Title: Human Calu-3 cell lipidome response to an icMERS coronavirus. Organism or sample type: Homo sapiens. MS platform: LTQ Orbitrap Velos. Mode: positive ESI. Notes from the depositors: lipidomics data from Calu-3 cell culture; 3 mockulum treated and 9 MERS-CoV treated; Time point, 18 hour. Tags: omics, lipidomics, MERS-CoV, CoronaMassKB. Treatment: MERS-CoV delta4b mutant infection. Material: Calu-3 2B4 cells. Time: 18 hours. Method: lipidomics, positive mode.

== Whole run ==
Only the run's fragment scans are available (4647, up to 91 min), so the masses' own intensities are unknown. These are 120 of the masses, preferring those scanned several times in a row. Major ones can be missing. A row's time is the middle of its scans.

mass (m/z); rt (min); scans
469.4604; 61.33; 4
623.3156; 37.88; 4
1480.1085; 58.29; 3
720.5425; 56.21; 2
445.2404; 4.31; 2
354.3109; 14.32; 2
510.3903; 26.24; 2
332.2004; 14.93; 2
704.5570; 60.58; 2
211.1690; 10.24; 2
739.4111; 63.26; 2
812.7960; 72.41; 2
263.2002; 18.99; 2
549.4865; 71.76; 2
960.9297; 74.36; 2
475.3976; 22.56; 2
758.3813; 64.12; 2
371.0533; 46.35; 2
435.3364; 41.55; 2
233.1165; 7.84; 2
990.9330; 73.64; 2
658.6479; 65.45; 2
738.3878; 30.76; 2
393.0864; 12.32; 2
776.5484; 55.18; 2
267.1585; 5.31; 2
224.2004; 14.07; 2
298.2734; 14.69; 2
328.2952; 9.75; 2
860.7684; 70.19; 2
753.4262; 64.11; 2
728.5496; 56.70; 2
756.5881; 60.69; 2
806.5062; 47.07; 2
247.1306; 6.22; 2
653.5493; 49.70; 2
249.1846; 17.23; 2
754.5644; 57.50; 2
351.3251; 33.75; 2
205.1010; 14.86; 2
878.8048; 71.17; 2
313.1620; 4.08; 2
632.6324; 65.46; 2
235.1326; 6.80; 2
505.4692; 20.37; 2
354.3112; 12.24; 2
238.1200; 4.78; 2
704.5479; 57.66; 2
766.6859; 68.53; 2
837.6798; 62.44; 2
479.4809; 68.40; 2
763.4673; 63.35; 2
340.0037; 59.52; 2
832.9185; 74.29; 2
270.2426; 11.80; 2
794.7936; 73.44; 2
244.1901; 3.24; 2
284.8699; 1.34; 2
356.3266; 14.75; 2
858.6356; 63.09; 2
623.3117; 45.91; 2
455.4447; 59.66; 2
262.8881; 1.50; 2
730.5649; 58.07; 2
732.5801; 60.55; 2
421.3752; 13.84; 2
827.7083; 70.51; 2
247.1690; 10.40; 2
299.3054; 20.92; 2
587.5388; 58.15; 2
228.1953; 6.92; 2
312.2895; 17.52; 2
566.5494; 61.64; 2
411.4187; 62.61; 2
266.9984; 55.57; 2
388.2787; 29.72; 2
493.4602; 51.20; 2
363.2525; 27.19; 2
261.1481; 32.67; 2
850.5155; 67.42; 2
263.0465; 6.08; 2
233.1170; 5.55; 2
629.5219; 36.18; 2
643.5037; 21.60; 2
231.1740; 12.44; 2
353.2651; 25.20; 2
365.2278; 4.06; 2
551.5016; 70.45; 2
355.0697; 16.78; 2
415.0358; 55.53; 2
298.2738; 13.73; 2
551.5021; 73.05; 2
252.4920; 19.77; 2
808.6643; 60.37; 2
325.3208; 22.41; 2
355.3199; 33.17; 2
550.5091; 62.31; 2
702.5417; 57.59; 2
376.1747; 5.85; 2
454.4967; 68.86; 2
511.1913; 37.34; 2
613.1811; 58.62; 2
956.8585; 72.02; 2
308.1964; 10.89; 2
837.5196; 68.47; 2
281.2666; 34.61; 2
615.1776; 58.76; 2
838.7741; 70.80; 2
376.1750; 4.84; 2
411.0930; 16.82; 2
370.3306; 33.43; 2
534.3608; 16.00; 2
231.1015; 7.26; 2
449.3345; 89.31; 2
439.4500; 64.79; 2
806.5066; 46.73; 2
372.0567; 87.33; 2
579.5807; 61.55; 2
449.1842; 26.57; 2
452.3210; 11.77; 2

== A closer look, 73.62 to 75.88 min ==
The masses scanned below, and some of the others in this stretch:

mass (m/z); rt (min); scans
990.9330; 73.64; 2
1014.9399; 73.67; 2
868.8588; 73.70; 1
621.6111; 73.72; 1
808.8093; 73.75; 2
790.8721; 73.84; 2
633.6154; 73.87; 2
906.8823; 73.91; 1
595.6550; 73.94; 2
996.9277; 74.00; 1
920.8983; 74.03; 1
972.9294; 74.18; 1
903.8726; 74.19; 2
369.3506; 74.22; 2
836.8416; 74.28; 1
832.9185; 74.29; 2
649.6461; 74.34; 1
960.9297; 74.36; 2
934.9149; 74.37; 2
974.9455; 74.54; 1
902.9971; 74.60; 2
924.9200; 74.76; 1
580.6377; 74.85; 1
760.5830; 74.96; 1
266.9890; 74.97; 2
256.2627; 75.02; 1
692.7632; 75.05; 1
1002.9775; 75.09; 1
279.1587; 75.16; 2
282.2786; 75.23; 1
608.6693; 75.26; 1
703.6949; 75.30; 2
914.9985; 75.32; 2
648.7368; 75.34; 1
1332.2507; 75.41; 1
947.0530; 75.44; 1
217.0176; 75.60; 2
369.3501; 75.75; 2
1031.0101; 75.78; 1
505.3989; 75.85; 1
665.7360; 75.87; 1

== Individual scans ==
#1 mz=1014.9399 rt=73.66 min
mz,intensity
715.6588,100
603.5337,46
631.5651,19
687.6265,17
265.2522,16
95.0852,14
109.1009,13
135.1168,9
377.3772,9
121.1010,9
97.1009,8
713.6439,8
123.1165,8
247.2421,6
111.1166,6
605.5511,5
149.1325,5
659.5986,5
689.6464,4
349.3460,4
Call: Lipid: TG 62:3 (C65H120O6, [M+NH4]+). Only the total of carbons and double bonds is known.
Peak formulas, by exact mass: 715.6588: C47H87O4+; 713.6439: C47H85O4+; 689.6464: C45H85O4+; 687.6265: C45H83O4+; 659.5986: C43H79O4+; 631.5651: C41H75O4+; 605.5511: C39H73O4+; 603.5337: C39H71O4+; 377.3772: C26H49O+; 349.3460: C24H45O+; 265.2522: C18H33O+; 247.2421: C18H31+; 149.1325: C11H17+; 135.1168: C10H15+; 123.1165: C9H15+; 121.1010: C9H13+; 111.1166: C8H15+; 109.1009: C8H13+; 97.1009: C7H13+; 95.0852: C7H11+

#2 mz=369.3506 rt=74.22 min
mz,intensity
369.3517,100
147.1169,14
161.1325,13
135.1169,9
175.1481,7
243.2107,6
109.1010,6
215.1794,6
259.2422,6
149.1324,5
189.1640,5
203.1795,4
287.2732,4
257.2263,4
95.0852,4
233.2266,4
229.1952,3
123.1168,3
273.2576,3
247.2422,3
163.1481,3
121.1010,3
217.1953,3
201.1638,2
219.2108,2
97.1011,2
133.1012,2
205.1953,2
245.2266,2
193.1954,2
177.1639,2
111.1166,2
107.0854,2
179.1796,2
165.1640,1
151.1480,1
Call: Ion formula C27H45+; adduct and structure open. Class: Steroids and steroid derivatives.
Peak formulas, by exact mass: 369.3517: precursor; 287.2732: C21H35+ (loss of C6H10); 273.2576: C20H33+ (loss of C7H12); 259.2422: C19H31+; 257.2263: C19H29+; 247.2422: C18H31+; 245.2266: C18H29+; 243.2107: C18H27+; 233.2266: C17H29+; 229.1952: C17H25+; 219.2108: C16H27+; 217.1953: C16H25+; 215.1794: C16H23+; 205.1953: C15H25+; 203.1795: C15H23+; 201.1638: C15H21+; 193.1954: C14H25+; 189.1640: C14H21+; 179.1796: C13H23+; 177.1639: C13H21+; 175.1481: C13H19+; 165.1640: C12H21+; 163.1481: C12H19+; 161.1325: C12H17+; 151.1480: C11H19+; 149.1324: C11H17+; 147.1169: C11H15+; 135.1169: C10H15+; 133.1012: C10H13+; 123.1168: C9H15+; 121.1010: C9H13+; 111.1166: C8H15+; 109.1010: C8H13+; 107.0854: C8H11+; 97.1011: C7H13+; 95.0852: C7H11+

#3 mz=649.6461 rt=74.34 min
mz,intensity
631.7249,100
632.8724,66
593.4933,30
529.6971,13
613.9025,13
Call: Likely inorganic or metal-containing ion.

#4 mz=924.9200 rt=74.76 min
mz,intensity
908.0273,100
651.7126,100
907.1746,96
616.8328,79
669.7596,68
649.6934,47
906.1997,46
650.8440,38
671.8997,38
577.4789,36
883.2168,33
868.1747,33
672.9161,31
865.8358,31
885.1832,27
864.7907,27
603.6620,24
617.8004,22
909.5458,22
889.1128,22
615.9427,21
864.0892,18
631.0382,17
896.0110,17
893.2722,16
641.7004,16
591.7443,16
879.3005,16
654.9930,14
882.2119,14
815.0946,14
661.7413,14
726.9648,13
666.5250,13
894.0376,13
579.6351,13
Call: Tentative composition C59H120NO5+. What was isolated is the M+2 isotope of that ion.

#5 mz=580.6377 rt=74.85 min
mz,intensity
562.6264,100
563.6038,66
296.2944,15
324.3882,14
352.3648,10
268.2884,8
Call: Ion formula C39H82NO+; adduct and structure open.
Peak formulas, by exact mass: 562.6264: C39H80N+ (loss of H2O)

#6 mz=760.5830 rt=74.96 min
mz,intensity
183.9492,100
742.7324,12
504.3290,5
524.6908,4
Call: Ion formula C42H83NO8P+; adduct and structure open. A better scan would help confirm this. Much of the strong signal is not assigned to this ion.

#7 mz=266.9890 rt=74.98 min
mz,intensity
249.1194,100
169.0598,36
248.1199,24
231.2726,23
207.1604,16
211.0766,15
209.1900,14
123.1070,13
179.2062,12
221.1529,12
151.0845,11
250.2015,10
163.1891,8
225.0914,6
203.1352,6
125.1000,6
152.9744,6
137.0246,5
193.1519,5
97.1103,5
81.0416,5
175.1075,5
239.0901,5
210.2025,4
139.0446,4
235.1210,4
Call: Likely inorganic or metal-containing ion. A better scan would help confirm this.

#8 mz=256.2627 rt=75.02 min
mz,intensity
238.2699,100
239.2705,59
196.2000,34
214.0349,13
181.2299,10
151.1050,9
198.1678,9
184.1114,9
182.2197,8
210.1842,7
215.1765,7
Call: Tentative composition C16H34NO+. A better scan would help confirm this. Much of the strong signal is not assigned to this ion.

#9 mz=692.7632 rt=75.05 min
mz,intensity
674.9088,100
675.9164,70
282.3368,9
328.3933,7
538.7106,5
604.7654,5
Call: Likely inorganic or metal-containing ion. A better scan would help confirm this.

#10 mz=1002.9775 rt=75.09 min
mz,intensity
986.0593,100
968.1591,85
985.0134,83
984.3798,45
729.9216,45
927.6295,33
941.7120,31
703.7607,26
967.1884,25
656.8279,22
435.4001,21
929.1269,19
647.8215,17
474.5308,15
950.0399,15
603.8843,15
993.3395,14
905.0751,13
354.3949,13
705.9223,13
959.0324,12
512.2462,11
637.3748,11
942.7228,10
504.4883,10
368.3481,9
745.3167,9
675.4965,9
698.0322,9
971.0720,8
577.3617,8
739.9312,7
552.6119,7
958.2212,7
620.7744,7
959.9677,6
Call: Tentative composition C65H128NO5+. A better scan would help confirm this.

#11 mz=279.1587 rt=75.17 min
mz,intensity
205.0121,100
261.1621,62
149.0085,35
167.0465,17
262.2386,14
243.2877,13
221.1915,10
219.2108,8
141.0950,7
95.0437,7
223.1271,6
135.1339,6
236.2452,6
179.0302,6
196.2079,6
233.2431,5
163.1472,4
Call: Tentative composition C16H23O4+. Much of the strong signal is not assigned to this ion.

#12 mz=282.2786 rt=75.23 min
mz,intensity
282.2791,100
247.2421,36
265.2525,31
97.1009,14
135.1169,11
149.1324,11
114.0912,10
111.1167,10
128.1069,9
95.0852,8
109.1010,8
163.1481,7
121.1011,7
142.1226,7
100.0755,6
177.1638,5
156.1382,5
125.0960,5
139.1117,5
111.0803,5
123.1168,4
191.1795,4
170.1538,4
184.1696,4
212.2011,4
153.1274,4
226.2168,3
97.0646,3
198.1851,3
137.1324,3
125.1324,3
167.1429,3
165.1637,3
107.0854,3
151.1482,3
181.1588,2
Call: A weak lead: FA 18:1 amide, C18H35NO, [M+H]+.
Peak formulas, by exact mass: 282.2791: precursor; 265.2525: C18H33O+ (loss of NH3); 247.2421: C18H31+ (loss of H2O + NH3); 226.2168: C14H28NO+ (loss of C4H8); 212.2011: C13H26NO+ (loss of C5H10); 198.1851: C12H24NO+ (loss of C6H12); 184.1696: C11H22NO+ (loss of C7H14); 181.1588: C12H21O+; 170.1538: C10H20NO+; 167.1429: C11H19O+; 165.1637: C12H21+; 156.1382: C9H18NO+; 153.1274: C10H17O+; 151.1482: C11H19+; 149.1324: C11H17+; 142.1226: C8H16NO+; 139.1117: C9H15O+; 137.1324: C10H17+; 135.1169: C10H15+; 128.1069: C7H14NO+; 125.1324: C9H17+; 125.0960: C8H13O+; 123.1168: C9H15+; 121.1011: C9H13+; 114.0912: C6H12NO+; 111.1167: C8H15+; 111.0803: C7H11O+; 109.1010: C8H13+; 107.0854: C8H11+; 100.0755: C5H10NO+; 97.1009: C7H13+; 97.0646: C6H9O+; 95.0852: C7H11+

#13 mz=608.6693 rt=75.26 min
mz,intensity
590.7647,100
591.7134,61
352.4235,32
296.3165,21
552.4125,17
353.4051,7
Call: Likely inorganic or metal-containing ion.

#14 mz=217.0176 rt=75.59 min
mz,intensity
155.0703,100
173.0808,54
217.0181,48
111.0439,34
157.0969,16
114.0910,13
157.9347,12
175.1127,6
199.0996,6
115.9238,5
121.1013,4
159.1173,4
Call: Low-mass fragments fit 111.0439 C6H7O2+.

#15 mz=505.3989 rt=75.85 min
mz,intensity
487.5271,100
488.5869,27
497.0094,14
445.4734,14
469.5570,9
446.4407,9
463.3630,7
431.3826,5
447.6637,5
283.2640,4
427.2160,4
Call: Tentative composition C30H53N2O4+. A better scan would help confirm this. Much of the strong signal is not assigned to this ion.

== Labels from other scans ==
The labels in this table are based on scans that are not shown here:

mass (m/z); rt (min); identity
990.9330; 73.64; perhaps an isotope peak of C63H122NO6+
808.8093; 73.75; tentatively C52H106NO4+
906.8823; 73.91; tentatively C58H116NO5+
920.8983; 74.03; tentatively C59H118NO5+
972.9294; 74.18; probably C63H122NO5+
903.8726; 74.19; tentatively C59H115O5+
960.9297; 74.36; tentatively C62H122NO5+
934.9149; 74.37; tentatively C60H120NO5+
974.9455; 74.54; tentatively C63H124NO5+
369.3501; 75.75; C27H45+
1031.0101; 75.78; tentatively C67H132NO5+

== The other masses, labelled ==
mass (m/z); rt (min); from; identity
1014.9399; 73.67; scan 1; TG 62:3, C65H120O6 [M+NH4]+
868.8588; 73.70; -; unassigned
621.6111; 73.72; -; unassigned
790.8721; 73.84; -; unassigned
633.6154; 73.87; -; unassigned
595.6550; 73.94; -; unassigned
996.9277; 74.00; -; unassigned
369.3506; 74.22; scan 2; C27H45+
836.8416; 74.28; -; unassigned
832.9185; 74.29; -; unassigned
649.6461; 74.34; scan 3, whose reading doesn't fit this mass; unassigned
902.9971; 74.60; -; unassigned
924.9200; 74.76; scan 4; perhaps an isotope peak of C59H120NO5+
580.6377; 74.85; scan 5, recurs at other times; C39H82NO+ (perhaps background, or a peak's tail)
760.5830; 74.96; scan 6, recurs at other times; probably C42H83NO8P+ (the spectrum may be mixed) (perhaps background, or a peak's tail)
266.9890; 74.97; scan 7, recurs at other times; probably an inorganic or metal-containing ion (perhaps background, or a peak's tail)
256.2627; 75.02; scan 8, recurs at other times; tentatively C16H34NO+ (the spectrum may be mixed) (perhaps background, or a peak's tail)
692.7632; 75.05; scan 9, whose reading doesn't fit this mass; unassigned
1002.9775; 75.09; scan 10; tentatively C65H128NO5+
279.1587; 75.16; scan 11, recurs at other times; tentatively C16H23O4+ (the spectrum may be mixed) (perhaps background, or a peak's tail)
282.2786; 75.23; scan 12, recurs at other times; tentatively FA 18:1 amide, C18H35NO [M+H]+, usually a lab contaminant (perhaps background, or a peak's tail)
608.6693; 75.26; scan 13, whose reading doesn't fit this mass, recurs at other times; unassigned (perhaps background, or a peak's tail)
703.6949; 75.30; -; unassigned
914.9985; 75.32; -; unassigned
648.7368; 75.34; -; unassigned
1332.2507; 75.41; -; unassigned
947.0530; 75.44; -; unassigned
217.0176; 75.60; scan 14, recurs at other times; unassigned (perhaps background, or a peak's tail)
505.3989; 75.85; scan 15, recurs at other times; tentatively C30H53N2O4+ (the spectrum may be mixed) (perhaps background, or a peak's tail)
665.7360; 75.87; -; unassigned